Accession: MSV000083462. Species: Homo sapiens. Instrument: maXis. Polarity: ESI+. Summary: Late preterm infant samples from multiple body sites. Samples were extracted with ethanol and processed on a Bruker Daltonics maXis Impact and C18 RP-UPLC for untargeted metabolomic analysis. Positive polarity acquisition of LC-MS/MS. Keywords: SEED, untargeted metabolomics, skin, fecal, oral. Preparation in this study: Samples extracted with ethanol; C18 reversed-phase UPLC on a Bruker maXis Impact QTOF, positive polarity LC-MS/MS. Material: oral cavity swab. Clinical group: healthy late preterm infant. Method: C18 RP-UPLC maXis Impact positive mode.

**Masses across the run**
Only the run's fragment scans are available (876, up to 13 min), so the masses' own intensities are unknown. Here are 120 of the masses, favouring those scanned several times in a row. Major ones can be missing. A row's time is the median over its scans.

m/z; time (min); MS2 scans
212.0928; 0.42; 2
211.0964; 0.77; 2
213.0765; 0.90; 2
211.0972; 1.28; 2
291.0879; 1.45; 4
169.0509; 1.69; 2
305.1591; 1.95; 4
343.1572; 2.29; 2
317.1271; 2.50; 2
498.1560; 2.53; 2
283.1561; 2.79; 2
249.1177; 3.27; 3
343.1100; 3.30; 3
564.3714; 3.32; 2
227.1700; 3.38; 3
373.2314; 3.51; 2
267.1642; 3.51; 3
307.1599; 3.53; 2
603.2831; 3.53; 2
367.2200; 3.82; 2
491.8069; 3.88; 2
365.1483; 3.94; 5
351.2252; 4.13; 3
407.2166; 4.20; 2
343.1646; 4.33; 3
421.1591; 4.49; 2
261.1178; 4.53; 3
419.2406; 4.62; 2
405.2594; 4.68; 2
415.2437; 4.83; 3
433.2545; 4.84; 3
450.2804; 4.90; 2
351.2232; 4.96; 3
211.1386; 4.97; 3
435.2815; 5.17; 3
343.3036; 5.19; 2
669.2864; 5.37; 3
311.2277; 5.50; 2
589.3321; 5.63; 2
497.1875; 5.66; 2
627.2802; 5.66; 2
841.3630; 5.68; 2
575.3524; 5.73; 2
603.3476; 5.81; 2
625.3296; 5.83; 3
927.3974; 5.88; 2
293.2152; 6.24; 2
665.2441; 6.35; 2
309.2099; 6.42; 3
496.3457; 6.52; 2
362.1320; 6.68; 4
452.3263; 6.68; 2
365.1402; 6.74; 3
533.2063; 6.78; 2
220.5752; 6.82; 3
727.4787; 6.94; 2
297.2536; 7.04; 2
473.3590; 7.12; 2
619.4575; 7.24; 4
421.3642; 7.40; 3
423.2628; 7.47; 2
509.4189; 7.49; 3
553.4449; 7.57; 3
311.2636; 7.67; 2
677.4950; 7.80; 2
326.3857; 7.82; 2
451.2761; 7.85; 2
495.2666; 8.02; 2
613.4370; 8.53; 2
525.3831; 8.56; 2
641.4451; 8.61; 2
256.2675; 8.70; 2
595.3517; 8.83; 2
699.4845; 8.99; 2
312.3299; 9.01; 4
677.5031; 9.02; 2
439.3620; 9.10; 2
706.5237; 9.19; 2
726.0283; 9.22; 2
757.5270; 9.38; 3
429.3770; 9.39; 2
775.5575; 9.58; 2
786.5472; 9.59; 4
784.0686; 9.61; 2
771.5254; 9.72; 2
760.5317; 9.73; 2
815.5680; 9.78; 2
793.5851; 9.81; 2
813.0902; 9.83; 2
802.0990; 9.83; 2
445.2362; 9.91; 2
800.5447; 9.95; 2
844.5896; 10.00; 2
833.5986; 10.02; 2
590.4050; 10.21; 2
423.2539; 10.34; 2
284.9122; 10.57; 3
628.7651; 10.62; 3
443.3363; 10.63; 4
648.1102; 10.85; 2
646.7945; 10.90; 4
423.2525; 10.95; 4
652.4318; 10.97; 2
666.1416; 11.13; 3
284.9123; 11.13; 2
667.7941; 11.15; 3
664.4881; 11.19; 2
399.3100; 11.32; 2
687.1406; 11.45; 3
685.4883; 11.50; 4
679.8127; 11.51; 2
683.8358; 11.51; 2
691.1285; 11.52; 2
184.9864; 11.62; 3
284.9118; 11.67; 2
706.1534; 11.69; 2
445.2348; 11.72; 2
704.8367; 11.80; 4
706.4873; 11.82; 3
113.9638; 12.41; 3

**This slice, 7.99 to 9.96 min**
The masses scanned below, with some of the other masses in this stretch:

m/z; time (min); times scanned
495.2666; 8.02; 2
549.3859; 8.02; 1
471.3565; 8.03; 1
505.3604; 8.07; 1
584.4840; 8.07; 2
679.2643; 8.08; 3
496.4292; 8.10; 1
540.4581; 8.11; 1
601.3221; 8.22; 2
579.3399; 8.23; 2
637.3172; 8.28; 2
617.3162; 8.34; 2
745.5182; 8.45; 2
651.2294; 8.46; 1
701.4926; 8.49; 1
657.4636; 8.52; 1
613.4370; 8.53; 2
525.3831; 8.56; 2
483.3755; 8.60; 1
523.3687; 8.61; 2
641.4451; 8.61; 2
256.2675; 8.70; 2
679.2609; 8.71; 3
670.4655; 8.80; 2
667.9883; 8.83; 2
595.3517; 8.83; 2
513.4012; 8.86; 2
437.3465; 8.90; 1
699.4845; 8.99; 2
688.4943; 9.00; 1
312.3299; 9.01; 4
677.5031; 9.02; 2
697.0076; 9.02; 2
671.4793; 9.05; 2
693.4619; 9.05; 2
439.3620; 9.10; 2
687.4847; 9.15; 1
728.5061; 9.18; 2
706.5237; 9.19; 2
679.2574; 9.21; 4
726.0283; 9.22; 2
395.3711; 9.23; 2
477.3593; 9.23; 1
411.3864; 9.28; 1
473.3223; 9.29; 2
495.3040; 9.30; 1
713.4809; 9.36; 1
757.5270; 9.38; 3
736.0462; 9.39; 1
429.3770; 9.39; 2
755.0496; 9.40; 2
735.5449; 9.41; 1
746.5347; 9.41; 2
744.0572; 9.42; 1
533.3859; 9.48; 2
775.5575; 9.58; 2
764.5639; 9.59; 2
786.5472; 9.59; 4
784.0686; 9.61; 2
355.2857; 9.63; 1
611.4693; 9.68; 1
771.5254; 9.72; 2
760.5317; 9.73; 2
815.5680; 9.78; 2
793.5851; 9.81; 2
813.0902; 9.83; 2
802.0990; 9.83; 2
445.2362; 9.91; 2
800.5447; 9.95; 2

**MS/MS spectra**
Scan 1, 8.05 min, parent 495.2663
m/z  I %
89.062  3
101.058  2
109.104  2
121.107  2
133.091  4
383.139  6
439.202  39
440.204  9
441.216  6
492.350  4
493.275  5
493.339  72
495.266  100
The ion is C30H40O4P+. This scan alone may not settle the call.

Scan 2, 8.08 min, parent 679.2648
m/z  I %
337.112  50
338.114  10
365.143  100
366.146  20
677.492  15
Ranked ion formulas (unconfirmed): C33H43O15+, score 0.24.

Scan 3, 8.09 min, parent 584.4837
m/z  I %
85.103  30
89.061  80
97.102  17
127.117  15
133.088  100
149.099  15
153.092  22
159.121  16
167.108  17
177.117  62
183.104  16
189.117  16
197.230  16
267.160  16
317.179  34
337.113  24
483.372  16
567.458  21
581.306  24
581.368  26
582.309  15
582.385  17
Precursor loses NH3 to 567.458. Small ions: 97.102 C7H13+, 89.061 C4H9O2+. Often a marker: 89.061 (polyethylene glycol unit); isomers are possible.

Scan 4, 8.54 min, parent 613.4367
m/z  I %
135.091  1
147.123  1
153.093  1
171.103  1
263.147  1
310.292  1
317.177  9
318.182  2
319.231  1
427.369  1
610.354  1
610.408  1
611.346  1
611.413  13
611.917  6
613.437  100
Tentative composition C32H62NaO9+. Another ion of the same compound would help confirm this.

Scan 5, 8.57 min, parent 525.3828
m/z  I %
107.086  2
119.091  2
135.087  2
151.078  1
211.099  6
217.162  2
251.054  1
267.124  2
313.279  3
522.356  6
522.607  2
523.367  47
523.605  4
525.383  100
Ion C28H54NaO7+, likely [M+Na]+ of C28H54O7; structure open.

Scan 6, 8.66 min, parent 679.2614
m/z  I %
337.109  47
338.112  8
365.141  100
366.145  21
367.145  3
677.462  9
Ranked ion formulas (unconfirmed): C33H43O15+, score 0.42.

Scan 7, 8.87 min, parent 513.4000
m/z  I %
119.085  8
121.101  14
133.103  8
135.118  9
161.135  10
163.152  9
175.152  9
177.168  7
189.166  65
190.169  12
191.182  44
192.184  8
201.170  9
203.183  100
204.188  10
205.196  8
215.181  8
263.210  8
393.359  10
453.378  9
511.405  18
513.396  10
Tentative composition C33H53O4+. Much of the strong signal is not assigned to this ion.

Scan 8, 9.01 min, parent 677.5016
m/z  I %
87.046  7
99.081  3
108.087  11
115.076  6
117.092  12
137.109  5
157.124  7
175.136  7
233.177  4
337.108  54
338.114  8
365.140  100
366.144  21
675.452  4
Tentative composition C37H70N2NaO7+. This scan alone may not settle the call.

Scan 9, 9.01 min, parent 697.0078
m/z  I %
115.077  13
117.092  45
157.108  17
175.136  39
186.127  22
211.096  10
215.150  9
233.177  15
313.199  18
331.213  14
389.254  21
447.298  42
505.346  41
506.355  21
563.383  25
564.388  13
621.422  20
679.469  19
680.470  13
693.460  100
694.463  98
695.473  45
No confident match or formula.

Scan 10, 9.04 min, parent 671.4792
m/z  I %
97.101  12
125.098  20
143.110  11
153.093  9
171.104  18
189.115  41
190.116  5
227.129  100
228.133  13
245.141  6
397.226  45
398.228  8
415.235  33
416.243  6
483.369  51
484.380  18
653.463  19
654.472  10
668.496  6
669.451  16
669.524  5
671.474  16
Tentative composition C37H67O10+.
Peak formulas, by exact mass:
- 671.474 C37H67O10+ (precursor)
- 653.463 C37H65O9+
- 483.369 C28H51O6+
- 415.235 C21H35O8+
- 397.226 C21H33O7+
- 245.141 C12H21O5+
- 227.129 C12H19O4+
- 189.115 C9H17O4+
- 171.104 C9H15O3+
- 153.093 C9H13O2+
- 125.098 C8H13O+
- 97.101 C7H13+

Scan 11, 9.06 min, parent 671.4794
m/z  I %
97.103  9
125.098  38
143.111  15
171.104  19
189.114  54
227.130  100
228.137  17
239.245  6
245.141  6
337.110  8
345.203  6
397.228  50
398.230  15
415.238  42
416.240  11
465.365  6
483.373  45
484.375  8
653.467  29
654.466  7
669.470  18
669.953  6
Tentative composition C37H67O10+.
Peak formulas, by exact mass:
- 653.467 C37H65O9+
- 483.373 C28H51O6+
- 415.238 C21H35O8+
- 345.203 C21H29O4+
- 245.141 C12H21O5+
- 227.130 C12H19O4+
- 189.114 C9H17O4+
- 125.098 C8H13O+
- 97.103 C7H13+

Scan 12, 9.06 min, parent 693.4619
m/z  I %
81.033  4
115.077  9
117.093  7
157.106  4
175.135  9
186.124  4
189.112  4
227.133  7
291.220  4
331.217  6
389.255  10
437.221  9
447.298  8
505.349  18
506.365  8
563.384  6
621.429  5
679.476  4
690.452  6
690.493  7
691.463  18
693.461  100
Tentative composition C37H66NaO10+. This scan alone may not settle the call. Estimated probability 0.86.
Peak formulas, by exact mass:
- 693.461 C37H66NaO10+ (precursor)
- 621.429 C34H62NaO8+
- 437.221 C21H34NaO8+
- 291.220 C15H31O5+
- 189.112 C9H17O4+
- 175.135 C9H19O3+
- 117.093 C6H13O2+
- 115.077 C6H11O2+

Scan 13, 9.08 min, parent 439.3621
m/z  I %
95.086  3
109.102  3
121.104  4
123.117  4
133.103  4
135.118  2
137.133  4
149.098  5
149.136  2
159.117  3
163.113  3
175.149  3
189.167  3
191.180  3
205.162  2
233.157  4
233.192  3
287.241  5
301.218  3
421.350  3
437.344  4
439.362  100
Ion C30H47O2+, likely [M+H]+ of C30H46O2; structure open. This scan alone may not settle the call. Estimated probability 0.88.
Peak formulas, by exact mass:
- 439.362 C30H47O2+ (precursor)
- 421.350 C30H45O+
- 301.218 C20H29O2+
- 287.241 C20H31O+
- 233.192 C16H25O+
- 191.180 C14H23+
- 175.149 C13H19+
- 163.113 C11H15O+
- 159.117 C12H15+
- 149.098 C10H13O+
- 137.133 C10H17+
- 135.118 C10H15+
- 133.103 C10H13+
- 123.117 C9H15+
- 109.102 C8H13+
- 95.086 C7H11+

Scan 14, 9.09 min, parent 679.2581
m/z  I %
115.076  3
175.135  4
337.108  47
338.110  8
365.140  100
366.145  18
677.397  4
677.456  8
Ranked ion formulas (unconfirmed): C33H43O15+, score 0.33; C31H44NaO15+, score 0.10.

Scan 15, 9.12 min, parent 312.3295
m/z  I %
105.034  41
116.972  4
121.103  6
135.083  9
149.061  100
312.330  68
The ion is C20H42NO+. This scan alone may not settle the call.

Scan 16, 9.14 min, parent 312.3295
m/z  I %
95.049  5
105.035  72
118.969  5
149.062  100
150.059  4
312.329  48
The ion is C20H42NO+. This scan alone may not settle the call. Much of the strong signal is not assigned to this ion.

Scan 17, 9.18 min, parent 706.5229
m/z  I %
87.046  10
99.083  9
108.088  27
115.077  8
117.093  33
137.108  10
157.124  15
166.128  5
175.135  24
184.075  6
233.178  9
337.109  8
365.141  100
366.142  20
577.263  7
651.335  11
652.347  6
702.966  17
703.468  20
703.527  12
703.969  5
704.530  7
Tentative composition C41H73NO6P+. Another ion of the same compound would help confirm this.

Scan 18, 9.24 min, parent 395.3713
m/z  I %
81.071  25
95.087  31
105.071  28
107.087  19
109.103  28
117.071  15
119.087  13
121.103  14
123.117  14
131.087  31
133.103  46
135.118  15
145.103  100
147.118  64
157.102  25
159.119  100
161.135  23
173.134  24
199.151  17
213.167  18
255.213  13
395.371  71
Tentative composition C29H47+. This scan alone may not settle the call. Estimated probability 0.86.
Candidates, with the chance of each:
- 15% Ikshusterol, CCC(CCC(C)C1CCC2C3C(O)C=C4CC(O)CCC4(C)C3CCC12C)C(C)C as [M+H-2H2O]+
- 4% Stigmast-4-ene-3,6-diol, CCC(CCC(C)C1CCC2C3CC(O)C4=CC(O)CCC4(C)C3CCC12C)C(C)C as [M+H-2H2O]+
- 3% CCC(CCC(C)C1CCC2C3C=CC4=CC=CCC4(C)C3CCC12C)C(C)C as [M+H]+
- 78% not listed
Peak formulas, by exact mass:
- 395.371 C29H47+ (precursor)
- 255.213 C19H27+
- 213.167 C16H21+
- 199.151 C15H19+
- 173.134 C13H17+
- 161.135 C12H17+
- 159.119 C12H15+
- 157.102 C12H13+
- 147.118 C11H15+
- 145.103 C11H13+
- 135.118 C10H15+
- 133.103 C10H13+
- 131.087 C10H11+
- 123.117 C9H15+
- 121.103 C9H13+
- 119.087 C9H11+
- 117.071 C9H9+
- 109.103 C8H13+
- 107.087 C8H11+
- 105.071 C8H9+
- 95.087 C7H11+
- 81.071 C6H9+

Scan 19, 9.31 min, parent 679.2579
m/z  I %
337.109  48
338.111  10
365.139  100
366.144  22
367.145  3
Ranked ion formulas (unconfirmed): C33H43O15+, score 0.25; C40H39O10+, score 0.14.

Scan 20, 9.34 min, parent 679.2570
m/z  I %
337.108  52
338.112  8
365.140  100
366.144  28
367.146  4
Ranked ion formulas (unconfirmed): C33H43O15+, score 0.28; C31H44NaO15+, score 0.09.

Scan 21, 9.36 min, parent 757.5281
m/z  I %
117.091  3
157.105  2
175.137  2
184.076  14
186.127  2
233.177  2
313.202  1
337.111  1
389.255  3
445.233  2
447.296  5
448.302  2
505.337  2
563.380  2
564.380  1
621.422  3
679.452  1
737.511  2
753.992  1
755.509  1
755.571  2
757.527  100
Tentative composition C42H75N2NaO6P+. Another ion of the same compound would help confirm this. Estimated probability 0.85.
Peak formulas, by exact mass:
- 757.527 C42H75N2NaO6P+ (precursor)
- 117.091 C6H13O2+

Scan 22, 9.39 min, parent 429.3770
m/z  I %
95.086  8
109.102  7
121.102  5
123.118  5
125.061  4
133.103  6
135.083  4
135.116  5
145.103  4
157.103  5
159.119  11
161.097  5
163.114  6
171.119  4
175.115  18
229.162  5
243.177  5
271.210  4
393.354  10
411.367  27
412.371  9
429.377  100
Ion C29H49O2+, likely [M+H]+ of C29H48O2; structure open. Estimated probability 0.78.
Candidates for C29H48O2 [M+H]+, with the chance of each:
- 12% CCC(CCC(C)C1CCC2C3C(=O)C=C4CC(O)CCC4(C)C3CCC12C)C(C)C
- 8% CCC(CCC(C)C1CCC2C3C(C=O)=C4CC(O)CCC4(C)C3CCC12C)C(C)C
- 4% Stigmastane-3,6-dione, CCC(CCC(C)C1CCC2C3CC(=O)C4CC(=O)CCC4(C)C3CCC12C)C(C)C
- 76% not listed
Peak formulas, by exact mass:
- 429.377 C29H49O2+ (precursor)
- 411.367 C29H47O+
- 393.354 C29H45+
- 243.177 C17H23O+
- 163.114 C11H15O+
- 161.097 C11H13O+
- 157.103 C12H13+
- 145.103 C11H13+
- 135.116 C10H15+
- 133.103 C10H13+
- 125.061 C7H9O2+
- 123.118 C9H15+
- 121.102 C9H13+
- 109.102 C8H13+
- 95.086 C7H11+

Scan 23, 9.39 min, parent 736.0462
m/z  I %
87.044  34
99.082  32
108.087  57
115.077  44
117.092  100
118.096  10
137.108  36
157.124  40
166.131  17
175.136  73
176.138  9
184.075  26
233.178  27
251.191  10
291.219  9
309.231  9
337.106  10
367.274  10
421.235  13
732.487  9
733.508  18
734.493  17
Small ions: 157.124 C9H17O2+, 99.082 C6H11O+, 87.044 C4H7O2+.

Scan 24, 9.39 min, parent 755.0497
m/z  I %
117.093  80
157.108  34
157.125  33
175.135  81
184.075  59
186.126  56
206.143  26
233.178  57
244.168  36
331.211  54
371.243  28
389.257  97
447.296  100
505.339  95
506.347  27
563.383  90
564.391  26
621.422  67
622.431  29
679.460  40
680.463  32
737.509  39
Small ions: 117.093 C6H13O2+.

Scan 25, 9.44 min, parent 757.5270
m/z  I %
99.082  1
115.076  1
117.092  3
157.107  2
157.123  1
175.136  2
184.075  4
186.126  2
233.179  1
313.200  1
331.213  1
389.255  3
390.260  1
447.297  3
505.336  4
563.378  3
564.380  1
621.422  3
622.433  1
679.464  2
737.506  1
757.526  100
Tentative composition C42H75N2NaO6P+. Another ion of the same compound would help confirm this. Estimated probability 0.87.
Peak formulas, by exact mass:
- 757.526 C42H75N2NaO6P+ (precursor)
- 157.123 C9H17O2+
- 117.092 C6H13O2+
- 115.076 C6H11O2+
- 99.082 C6H11O+

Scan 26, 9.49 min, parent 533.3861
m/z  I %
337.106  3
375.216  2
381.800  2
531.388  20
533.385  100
Tentative composition C30H54NaO6+. Another ion of the same compound would help confirm this.

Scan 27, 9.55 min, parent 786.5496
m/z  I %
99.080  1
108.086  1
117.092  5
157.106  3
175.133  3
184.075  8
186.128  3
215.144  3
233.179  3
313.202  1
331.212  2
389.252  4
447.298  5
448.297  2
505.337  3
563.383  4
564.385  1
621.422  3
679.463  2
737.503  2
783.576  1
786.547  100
Tentative composition C44H78NNaO7P+. Another ion of the same compound would help confirm this. Estimated probability 0.57.
Peak formulas, by exact mass:
- 786.547 C44H78NNaO7P+ (precursor)
- 215.144 C15H19O+
- 175.133 C9H19O3+
- 117.092 C6H13O2+
- 99.080 C6H11O+

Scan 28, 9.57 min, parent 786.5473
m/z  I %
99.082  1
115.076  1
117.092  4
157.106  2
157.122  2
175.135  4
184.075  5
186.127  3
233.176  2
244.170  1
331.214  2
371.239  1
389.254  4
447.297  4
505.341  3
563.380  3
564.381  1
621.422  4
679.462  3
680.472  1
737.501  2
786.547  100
Tentative composition C44H78NNaO7P+. Another ion of the same compound would help confirm this. Estimated probability 0.70.
Peak formulas, by exact mass:
- 786.547 C44H78NNaO7P+ (precursor)
- 233.176 C12H25O4+
- 157.122 C9H17O2+
- 117.092 C6H13O2+
- 115.076 C6H11O2+
- 99.082 C6H11O+

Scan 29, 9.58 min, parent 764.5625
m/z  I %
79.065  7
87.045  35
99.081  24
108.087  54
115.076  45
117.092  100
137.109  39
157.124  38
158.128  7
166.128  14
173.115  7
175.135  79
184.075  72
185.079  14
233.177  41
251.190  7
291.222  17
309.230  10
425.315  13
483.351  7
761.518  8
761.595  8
ether phosphatidylcholine; PC O-36:6; C44H78NO7P; [M+H]+.
Peak formulas, by exact mass:
- 483.351 C31H47O4+
- 233.177 C12H25O4+
- 175.135 C9H19O3+
- 157.124 C9H17O2+
- 117.092 C6H13O2+
- 115.076 C6H11O2+
- 99.081 C6H11O+
- 87.045 C4H7O2+

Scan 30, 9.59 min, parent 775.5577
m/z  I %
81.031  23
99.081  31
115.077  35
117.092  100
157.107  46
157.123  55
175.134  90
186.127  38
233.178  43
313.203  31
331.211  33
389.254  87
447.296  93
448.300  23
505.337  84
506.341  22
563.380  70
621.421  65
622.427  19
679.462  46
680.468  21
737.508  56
No confident match or formula.

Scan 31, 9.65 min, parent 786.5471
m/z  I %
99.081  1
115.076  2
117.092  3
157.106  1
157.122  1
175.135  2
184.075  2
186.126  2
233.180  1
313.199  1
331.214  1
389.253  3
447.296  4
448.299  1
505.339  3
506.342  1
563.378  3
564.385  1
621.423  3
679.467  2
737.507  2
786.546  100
Elutes with scan 29, and together they fit one molecule, C44H78NO7P, as [M+H]+ there and [M+Na]+ here. That would make the ion C44H78NNaO7P+.
Peak formulas, by exact mass:
- 786.546 C44H78NNaO7P+ (precursor)
- 505.339 C28H51NaO4P+
- 175.135 C9H19O3+
- 157.122 C9H17O2+
- 117.092 C6H13O2+
- 115.076 C6H11O2+
- 99.081 C6H11O+

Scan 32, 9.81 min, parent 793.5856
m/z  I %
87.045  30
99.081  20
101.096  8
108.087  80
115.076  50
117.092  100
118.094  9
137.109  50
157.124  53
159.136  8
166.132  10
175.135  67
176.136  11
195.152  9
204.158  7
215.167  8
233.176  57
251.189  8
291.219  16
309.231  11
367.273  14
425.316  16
Small ions: 157.124 C9H17O2+, 137.109 C8H13N2+, 87.045 C4H7O2+.

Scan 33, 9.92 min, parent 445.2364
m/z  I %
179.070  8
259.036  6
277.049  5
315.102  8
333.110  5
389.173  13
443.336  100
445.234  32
Tentative composition C20H39NaO7P+. This scan alone may not settle the call. Much of the strong signal is not assigned to this ion.

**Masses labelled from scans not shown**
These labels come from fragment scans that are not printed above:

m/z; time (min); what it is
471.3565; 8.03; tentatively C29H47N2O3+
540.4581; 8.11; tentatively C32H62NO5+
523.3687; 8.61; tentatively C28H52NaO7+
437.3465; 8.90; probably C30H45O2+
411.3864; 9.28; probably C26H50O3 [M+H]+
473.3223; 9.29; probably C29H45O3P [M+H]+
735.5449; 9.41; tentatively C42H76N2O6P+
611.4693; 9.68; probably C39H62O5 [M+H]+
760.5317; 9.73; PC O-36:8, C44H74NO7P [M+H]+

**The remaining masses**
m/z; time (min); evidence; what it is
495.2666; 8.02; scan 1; probably C30H40O4P+
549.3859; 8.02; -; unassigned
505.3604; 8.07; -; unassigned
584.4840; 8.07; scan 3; unassigned
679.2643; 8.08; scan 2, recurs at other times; unassigned (perhaps background, or a peak's tail)
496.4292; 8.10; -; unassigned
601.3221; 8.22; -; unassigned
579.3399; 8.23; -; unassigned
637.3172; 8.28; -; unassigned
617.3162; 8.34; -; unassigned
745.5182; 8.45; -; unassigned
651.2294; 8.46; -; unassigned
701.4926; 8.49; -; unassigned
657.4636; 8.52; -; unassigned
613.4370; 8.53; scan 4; tentatively C32H62NaO9+
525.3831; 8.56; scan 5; probably C28H54O7 [M+Na]+
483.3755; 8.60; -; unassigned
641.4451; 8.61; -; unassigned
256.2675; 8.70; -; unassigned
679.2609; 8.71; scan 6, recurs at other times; unassigned (perhaps background, or a peak's tail)
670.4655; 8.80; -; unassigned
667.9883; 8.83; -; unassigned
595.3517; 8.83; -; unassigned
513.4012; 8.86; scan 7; tentatively C33H53O4+ (the spectrum may be mixed)
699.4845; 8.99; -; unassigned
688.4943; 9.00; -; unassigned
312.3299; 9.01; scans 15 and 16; probably C20H42NO+
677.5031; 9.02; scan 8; tentatively C37H70N2NaO7+
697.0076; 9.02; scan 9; unassigned
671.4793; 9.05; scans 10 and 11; tentatively C37H67O10+
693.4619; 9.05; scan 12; tentatively C37H66NaO10+
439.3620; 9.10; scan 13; probably C30H46O2 [M+H]+
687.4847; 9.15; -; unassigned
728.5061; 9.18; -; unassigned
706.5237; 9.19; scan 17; tentatively C41H73NO6P+
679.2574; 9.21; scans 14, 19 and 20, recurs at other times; unassigned (perhaps background, or a peak's tail)
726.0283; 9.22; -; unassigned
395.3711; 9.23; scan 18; tentatively C29H47+
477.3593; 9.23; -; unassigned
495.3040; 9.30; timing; probably [M+Na]+ of the molecule that gives 473.3223 (C29H45O3P)
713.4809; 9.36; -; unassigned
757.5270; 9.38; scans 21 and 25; tentatively C42H75N2NaO6P+
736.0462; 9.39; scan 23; unassigned
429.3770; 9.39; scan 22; probably C29H48O2 [M+H]+
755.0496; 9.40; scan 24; unassigned
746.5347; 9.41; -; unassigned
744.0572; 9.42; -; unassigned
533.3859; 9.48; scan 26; tentatively C30H54NaO6+
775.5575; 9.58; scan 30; unassigned
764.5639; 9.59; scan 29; PC O-36:6, C44H78NO7P [M+H]+
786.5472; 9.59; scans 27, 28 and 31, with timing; probably [M+Na]+ of the molecule that gives 764.5639 (PC O-36:6)
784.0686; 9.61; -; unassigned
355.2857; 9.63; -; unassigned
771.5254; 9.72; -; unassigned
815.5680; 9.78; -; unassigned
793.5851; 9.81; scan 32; unassigned
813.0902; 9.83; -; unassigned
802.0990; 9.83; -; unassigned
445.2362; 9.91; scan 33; tentatively C20H39NaO7P+ (the spectrum may be mixed)
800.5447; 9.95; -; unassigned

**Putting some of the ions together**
- At 9.29 min, 2 masses probably come from one molecule, C29H45O3P: 473.3223 [M+H]+ and 495.3040 [M+Na]+.
- At 9.59 min, 2 masses probably come from one molecule, PC O-36:6 (C44H78NO7P): 764.5639 [M+H]+ and 786.5472 [M+Na]+.